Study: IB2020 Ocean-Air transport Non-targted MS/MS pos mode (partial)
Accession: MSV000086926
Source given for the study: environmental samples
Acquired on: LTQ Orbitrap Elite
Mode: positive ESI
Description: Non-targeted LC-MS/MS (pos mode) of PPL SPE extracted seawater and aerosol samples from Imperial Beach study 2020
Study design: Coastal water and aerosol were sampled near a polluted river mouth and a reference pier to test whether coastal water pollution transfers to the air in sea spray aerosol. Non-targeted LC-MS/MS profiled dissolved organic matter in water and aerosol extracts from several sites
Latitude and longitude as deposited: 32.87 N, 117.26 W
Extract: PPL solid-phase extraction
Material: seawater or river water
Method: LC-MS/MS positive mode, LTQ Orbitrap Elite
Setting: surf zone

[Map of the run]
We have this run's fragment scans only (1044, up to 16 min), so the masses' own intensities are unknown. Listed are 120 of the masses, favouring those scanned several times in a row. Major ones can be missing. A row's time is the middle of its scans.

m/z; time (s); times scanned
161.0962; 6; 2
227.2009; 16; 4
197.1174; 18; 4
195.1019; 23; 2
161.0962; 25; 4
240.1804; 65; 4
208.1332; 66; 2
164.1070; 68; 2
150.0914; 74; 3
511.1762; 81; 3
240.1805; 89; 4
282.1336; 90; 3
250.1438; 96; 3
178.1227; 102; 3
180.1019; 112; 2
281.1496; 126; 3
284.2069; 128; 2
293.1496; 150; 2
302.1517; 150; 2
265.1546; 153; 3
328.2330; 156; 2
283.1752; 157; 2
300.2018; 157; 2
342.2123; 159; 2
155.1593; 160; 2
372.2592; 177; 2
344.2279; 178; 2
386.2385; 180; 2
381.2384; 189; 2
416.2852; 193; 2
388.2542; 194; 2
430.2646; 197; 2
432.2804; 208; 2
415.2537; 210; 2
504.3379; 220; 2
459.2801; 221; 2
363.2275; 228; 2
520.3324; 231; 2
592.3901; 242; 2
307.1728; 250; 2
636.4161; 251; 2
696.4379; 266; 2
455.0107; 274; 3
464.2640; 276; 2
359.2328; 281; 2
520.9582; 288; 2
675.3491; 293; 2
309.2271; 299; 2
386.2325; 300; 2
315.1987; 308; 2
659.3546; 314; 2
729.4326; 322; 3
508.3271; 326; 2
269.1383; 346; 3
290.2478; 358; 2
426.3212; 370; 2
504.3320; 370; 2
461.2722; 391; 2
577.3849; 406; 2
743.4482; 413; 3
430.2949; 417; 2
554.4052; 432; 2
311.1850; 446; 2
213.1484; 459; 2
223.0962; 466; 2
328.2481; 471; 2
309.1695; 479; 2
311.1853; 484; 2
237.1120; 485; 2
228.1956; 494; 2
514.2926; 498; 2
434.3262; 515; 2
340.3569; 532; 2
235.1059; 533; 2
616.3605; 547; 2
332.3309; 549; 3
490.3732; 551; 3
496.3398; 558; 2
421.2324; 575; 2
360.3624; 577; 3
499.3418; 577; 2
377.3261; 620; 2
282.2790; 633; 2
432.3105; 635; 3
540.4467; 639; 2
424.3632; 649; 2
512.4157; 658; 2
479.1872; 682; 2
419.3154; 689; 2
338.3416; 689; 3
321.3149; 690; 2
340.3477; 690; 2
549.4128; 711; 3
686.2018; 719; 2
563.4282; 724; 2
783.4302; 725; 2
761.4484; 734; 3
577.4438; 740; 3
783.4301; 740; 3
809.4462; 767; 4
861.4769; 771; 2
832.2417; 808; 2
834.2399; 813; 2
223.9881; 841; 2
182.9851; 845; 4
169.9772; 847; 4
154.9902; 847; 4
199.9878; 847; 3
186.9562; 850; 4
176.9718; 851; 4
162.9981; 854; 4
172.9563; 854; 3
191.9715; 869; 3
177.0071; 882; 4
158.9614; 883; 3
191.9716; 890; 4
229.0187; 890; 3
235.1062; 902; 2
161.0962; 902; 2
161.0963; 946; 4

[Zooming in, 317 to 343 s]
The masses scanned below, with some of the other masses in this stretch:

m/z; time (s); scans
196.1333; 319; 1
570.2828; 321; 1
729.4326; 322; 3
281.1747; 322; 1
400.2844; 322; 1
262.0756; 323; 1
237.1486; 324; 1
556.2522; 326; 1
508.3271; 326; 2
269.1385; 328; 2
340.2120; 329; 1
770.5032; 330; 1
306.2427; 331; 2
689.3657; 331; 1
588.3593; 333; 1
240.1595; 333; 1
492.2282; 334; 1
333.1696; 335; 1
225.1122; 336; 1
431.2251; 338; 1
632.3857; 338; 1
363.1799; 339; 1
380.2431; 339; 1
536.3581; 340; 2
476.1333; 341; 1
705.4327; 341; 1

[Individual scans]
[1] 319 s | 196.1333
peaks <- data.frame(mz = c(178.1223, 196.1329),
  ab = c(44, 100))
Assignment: The ion is C11H18NO2+. (p = 1.00).
Assigned peaks: 178.1223: C11H16NO+ (loss of H2O) | 196.1329: C11H18NO2+ (precursor)

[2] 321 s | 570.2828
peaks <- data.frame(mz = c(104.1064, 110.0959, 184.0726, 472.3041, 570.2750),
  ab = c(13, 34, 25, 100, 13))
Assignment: Best ion formula, uncertain: C28H45NO9P+. The call may need more than this one scan. (p = 0.57).
Assigned peaks: 104.1064: C5H14NO+ | 110.0959: C7H12N+ | 184.0726: C5H15NO4P+ | 472.3041: C28H42NO5+ (loss of H3PO4) | 570.2750: C28H45NO9P+ (precursor)

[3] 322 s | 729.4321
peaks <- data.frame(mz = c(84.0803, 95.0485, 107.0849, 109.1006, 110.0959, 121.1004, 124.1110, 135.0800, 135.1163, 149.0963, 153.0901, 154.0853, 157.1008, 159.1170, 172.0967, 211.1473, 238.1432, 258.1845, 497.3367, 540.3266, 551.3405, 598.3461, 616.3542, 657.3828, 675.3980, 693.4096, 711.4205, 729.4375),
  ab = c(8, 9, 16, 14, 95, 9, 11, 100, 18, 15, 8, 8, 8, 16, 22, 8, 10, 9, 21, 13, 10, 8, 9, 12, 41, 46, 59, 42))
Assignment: Likely formula C40H60N2O10 ([M+H]+, ion C40H61N2O10+). A better scan would help confirm this. (p = 0.80).
Assigned peaks: 84.0803: C5H10N+ | 95.0485: C6H7O+ | 107.0849: C8H11+ | 109.1006: C8H13+ | 110.0959: C7H12N+ | 121.1004: C9H13+ | 124.1110: C8H14N+ | 135.0800: C9H11O+ | 135.1163: C10H15+ | 149.0963: C10H13O+ | 153.0901: C9H13O2+ | 154.0853: C8H12NO2+ | 157.1008: C12H13+ | 159.1170: C12H15+ | 172.0967: C8H14NO3+ | 211.1473: C16H19+ | 238.1432: C13H20NO3+ | 258.1845: C17H24NO+ | 497.3367: C30H45N2O4+ | 540.3266: C29H48O9+• | 657.3828: C37H55NO9+• | 675.3980: C40H55N2O7+ (loss of 3 H2O) | 693.4096: C40H57N2O8+ (loss of 2 H2O) | 711.4205: C40H59N2O9+ (loss of H2O) | 729.4375: C40H61N2O10+ (precursor)

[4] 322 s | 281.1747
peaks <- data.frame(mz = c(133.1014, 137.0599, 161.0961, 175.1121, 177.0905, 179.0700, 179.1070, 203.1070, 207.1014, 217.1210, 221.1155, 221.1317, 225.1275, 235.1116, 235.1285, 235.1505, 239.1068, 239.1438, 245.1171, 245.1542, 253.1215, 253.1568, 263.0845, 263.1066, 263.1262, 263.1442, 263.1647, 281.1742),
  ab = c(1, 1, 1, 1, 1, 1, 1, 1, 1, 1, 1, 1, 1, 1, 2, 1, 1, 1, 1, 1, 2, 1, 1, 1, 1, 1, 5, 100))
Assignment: The ion is C16H25O4+.

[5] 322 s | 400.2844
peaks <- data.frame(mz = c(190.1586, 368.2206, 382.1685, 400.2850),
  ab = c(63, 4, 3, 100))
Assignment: Best ion formula, uncertain: C25H38NO3+. (p = 0.85).
Assigned peaks: 190.1586: C13H20N+ | 400.2850: C25H38NO3+ (precursor)
Structure candidates for C25H37NO3 [M+H]+, most likely first: CCCC(CC1(C(=O)NC2CCCCC2Cc2ccccc2)CCCC1)C(=O)O, p=0.27 | other, p=0.73

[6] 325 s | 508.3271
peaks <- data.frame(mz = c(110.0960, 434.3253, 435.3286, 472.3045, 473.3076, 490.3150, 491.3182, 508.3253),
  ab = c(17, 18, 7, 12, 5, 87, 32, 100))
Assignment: Likely formula C28H45NO7 ([M+H]+, ion C28H46NO7+). (p = 0.82).
Assigned peaks: 110.0960: C7H12N+ | 434.3253: C26H44NO4+ (loss of C2H2O3) | 472.3045: C28H42NO5+ (loss of 2 H2O) | 490.3150: C28H44NO6+ (loss of H2O) | 508.3253: C28H46NO7+ (precursor)

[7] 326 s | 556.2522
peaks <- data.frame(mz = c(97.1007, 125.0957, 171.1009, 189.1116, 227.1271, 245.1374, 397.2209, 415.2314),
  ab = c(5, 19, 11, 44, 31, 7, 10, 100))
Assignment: The ion is C23H43NO12P+. (p = 0.99).
Assigned peaks: 97.1007: C7H13+ | 125.0957: C8H13O+ | 171.1009: C9H15O3+ | 189.1116: C9H17O4+ | 227.1271: C12H19O4+ | 245.1374: C12H21O5+ | 397.2209: C21H33O7+ | 415.2314: C21H35O8+

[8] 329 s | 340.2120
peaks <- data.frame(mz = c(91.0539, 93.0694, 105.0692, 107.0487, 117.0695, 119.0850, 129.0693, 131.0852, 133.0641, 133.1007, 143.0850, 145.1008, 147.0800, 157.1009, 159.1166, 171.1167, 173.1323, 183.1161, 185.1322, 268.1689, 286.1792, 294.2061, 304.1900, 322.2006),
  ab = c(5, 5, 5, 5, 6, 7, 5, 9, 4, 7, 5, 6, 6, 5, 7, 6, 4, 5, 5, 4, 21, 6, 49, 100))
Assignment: Likely formula C18H29NO5 ([M+H]+, ion C18H30NO5+). (p = 0.79).
Assigned peaks: 91.0539: C7H7+ | 93.0694: C7H9+ | 105.0692: C8H9+ | 107.0487: C7H7O+ | 117.0695: C9H9+ | 119.0850: C9H11+ | 129.0693: C10H9+ | 131.0852: C10H11+ | 133.0641: C9H9O+ | 133.1007: C10H13+ | 143.0850: C11H11+ | 145.1008: C11H13+ | 147.0800: C10H11O+ | 157.1009: C12H13+ | 159.1166: C12H15+ | 171.1167: C13H15+ | 173.1323: C13H17+ | 183.1161: C14H15+ | 185.1322: C14H17+ | 268.1689: C18H22NO+ | 286.1792: C18H24NO2+ (loss of 3 H2O) | 294.2061: C17H28NO3+ (loss of CH2O2) | 304.1900: C18H26NO3+ (loss of 2 H2O) | 322.2006: C18H28NO4+ (loss of H2O)

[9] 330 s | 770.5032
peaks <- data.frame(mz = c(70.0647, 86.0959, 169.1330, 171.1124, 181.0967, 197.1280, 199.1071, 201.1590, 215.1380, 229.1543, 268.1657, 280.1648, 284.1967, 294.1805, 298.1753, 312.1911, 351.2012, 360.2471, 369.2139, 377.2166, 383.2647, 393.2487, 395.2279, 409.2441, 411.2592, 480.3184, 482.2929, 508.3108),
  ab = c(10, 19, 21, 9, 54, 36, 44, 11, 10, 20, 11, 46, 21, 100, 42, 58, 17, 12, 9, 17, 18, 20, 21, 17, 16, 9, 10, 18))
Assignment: By mass alone: 171.1124 C8H15N2O2+, 169.1330 C9H17N2O+, 86.0959 C5H12N+, 70.0647 C4H8N+.

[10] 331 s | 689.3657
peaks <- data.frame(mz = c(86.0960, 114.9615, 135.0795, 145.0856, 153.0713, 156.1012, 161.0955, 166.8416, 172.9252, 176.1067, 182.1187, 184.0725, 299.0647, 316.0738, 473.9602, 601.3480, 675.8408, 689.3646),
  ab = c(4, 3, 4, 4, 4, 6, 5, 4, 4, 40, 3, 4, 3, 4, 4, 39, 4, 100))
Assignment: By mass alone: 156.1012 C8H14NO2+, 145.0856 C7H13O3+, 135.0795 C9H11O+, 86.0960 C5H12N+.

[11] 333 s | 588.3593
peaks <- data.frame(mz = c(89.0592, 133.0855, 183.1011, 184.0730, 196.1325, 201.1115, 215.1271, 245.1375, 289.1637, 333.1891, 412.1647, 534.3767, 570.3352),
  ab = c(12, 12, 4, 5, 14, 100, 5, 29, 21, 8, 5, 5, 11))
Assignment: By mass alone: 133.0855 C6H13O3+, 89.0592 C4H9O2+.

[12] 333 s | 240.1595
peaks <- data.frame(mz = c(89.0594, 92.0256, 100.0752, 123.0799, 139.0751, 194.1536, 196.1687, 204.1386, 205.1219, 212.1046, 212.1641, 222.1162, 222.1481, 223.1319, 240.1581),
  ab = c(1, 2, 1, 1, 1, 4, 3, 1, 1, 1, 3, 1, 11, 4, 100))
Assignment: The ion is C13H22NO3+. (p = 1.00).
Assigned peaks: 92.0256: C6H4O+• | 100.0752: C5H10NO+ | 123.0799: C8H11O+ | 139.0751: C8H11O2+ | 194.1536: C12H20NO+ (loss of CH2O2) | 196.1687: C12H22NO+ (loss of CO2) | 205.1219: C13H17O2+ (loss of H2O + NH3) | 212.1641: C12H22NO2+ (loss of CO) | 222.1481: C13H20NO2+ (loss of H2O) | 223.1319: C13H19O3+ (loss of NH3) | 240.1581: C13H22NO3+ (precursor)

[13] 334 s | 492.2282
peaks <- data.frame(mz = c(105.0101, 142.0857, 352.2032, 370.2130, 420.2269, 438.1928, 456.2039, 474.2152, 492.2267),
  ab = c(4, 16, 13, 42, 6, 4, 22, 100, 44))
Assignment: Neutral losses: H2O to 474.2152. By mass alone: 142.0857 C7H12NO2+.

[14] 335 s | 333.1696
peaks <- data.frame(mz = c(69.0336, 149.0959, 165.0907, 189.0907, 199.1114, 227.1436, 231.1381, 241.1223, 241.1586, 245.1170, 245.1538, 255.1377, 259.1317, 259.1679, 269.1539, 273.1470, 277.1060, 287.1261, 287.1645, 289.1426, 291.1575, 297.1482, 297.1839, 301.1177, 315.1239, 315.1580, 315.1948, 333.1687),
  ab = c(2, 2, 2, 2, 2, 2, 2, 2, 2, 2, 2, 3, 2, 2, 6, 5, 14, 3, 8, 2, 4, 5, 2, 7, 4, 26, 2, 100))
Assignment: Likely formula C19H24O5 ([M+H]+, ion C19H25O5+). (p = 0.79).
Assigned peaks: 69.0336: C4H5O+ | 149.0959: C10H13O+ | 165.0907: C10H13O2+ | 189.0907: C12H13O2+ | 199.1114: C14H15O+ | 241.1223: C16H17O2+ (loss of C3H8O3) | 241.1586: C17H21O+ (loss of C2H4O4) | 245.1170: C15H17O3+ (loss of C4H8O2) | 255.1377: C17H19O2+ (loss of C2H6O3) | 259.1317: C16H19O3+ (loss of C3H6O2) | 259.1679: C17H23O2+ (loss of C2H2O3) | 273.1470: C17H21O3+ (loss of C2H4O2) | 277.1060: C15H17O5+ (loss of C4H8) | 287.1261: C17H19O4+ (loss of C2H6O) | 289.1426: C17H21O4+ (loss of C2H4O) | 291.1575: C17H23O4+ (loss of C2H2O) | 297.1482: C19H21O3+ (loss of 2 H2O) | 315.1580: C19H23O4+ (loss of H2O) | 333.1687: C19H25O5+ (precursor)

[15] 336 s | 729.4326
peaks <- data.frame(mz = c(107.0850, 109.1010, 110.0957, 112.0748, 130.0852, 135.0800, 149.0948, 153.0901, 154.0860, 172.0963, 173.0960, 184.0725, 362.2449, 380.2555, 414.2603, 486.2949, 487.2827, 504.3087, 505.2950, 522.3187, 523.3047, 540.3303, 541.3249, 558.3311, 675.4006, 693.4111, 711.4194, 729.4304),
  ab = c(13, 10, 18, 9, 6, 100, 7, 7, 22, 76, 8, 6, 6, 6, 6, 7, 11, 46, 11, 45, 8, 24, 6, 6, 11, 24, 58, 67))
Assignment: Neutral losses: H2O to 711.4194. By mass alone: 172.0963 C8H14NO3+, 154.0860 C8H12NO2+, 135.0800 C9H11O+, 112.0748 C6H10NO+, 110.0957 C7H12N+, 109.1010 C8H13+, 107.0850 C8H11+.

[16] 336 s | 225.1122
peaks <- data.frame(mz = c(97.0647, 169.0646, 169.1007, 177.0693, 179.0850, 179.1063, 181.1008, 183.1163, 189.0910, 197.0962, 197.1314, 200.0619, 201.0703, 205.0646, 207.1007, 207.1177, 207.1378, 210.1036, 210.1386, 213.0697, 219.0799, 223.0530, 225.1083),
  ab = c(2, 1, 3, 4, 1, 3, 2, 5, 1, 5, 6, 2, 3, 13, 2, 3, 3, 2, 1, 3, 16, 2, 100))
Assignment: The ion is C12H17O4+. A better scan would help confirm this.

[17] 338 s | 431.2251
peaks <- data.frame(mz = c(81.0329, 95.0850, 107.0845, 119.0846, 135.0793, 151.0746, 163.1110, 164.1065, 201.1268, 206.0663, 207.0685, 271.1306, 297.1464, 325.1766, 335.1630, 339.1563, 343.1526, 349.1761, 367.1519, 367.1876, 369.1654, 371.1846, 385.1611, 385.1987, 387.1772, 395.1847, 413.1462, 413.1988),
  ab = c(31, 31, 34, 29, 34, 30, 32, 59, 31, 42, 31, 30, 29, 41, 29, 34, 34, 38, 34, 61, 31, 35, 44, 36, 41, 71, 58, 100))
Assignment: Best ion formula, uncertain: C19H36NaO9+. Another ion of the same compound would help confirm this.

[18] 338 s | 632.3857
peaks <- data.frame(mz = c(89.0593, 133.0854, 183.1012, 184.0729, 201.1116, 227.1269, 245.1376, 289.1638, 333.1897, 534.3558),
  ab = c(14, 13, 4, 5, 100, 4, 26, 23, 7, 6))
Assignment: Likely formula C28H54O14 ([M+NH4]+, ion C28H58NO14+). (p = 0.97).
Assigned peaks: 89.0593: C4H9O2+ | 133.0854: C6H13O3+ | 183.1012: C10H15O3+ | 201.1116: C10H17O4+ | 227.1269: C12H19O4+ | 245.1376: C12H21O5+ | 289.1638: C14H25O6+ | 333.1897: C16H29O7+
Structure candidates for C28H54O14 [M+NH4]+, most likely first: O=C(CCCCCCC(=O)OCCOCCOCCOCCOCCO)OCCOCCOCCOCCOCCO (in silico), p=0.13 | O=C(O)CCCCCCC(=O)OCCOCCOCCOCCOCCOCCOCCOCCOCCOCCO (in silico), p=0.06 | other, p=0.81

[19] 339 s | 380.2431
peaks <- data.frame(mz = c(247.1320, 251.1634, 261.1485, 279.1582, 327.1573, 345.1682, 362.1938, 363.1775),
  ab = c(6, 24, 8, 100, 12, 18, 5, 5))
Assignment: Best formula C21H33NO5 as [M+H]+; not identified further.
Assigned peaks: 247.1320: C15H19O3+ | 251.1634: C15H23O3+ | 279.1582: C16H23O4+

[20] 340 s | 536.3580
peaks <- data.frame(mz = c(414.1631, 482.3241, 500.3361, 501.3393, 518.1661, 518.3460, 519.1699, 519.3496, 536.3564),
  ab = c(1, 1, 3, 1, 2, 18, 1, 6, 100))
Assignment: Best ion formula, uncertain: C30H50NO7+. (p = 0.83).
Assigned peaks: 482.3241: C30H44NO4+ (loss of 3 H2O) | 500.3361: C30H46NO5+ (loss of 2 H2O) | 518.3460: C30H48NO6+ (loss of H2O) | 536.3564: C30H50NO7+ (precursor)

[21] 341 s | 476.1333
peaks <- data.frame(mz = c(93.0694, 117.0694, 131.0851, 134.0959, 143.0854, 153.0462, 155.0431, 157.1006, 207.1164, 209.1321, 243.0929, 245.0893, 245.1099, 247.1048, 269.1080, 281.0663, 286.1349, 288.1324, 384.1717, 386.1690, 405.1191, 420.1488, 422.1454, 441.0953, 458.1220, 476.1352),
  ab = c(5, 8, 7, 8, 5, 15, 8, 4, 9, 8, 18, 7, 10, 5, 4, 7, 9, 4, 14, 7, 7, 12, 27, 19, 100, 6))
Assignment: C27H21ClF2N3O+ fits the precursor's mass; [M+H]+ of C27H20ClF2N3O. Structure not assigned.
Assigned peaks: 93.0694: C7H9+ | 117.0694: C9H9+ | 131.0851: C10H11+ | 134.0959: C9H12N+ | 155.0431: C6H10ClF2+ | 157.1006: C12H13+ | 405.1191: C26H20ClF2+ (loss of CHN3O) | 422.1454: C27H18F2N3+ | 441.0953: C27H16ClF2N2+ (loss of H2O + NH3) | 458.1220: C27H19ClF2N3+ (loss of H2O) | 476.1352: C27H21ClF2N3O+ (precursor)

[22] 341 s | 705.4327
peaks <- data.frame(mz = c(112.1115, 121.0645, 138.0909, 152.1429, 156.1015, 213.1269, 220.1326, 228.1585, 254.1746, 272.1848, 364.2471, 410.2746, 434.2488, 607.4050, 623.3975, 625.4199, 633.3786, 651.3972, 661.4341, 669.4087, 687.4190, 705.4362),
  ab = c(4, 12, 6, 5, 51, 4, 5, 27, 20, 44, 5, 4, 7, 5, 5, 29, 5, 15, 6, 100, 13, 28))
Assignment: Neutral losses: H2O to 687.4190, 2 H2O to 669.4087, 3 H2O to 651.3972. By mass alone: 156.1015 C8H14NO2+, 138.0909 C8H12NO+, 121.0645 C8H9O+. Candidate ion formulas, none certain: C38H61N2O10+, score 0.39.

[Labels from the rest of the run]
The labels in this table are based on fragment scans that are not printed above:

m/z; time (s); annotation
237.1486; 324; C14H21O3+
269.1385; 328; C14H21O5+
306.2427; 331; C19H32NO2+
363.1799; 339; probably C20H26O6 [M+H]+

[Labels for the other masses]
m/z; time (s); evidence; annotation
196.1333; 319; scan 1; C11H18NO2+
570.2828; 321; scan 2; tentatively C28H45NO9P+
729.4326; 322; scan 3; probably C40H60N2O10 [M+H]+
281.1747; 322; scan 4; probably C16H25O4+
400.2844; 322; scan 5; tentatively C25H38NO3+
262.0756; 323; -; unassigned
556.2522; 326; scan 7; C23H43NO12P+
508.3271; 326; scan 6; probably C28H45NO7 [M+H]+
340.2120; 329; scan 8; probably C18H29NO5 [M+H]+
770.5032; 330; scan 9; unassigned
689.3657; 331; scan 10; unassigned
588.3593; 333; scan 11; unassigned
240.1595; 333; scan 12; C13H22NO3+
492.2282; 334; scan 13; unassigned
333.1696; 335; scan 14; probably C19H24O5 [M+H]+
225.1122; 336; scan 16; probably C12H17O4+
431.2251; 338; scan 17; tentatively C19H36NaO9+
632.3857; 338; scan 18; probably C28H54O14 [M+NH4]+
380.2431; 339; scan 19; probably C21H33NO5 [M+H]+
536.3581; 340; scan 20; tentatively C30H50NO7+
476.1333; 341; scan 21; probably C27H20ClF2N3O [M+H]+
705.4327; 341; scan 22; unassigned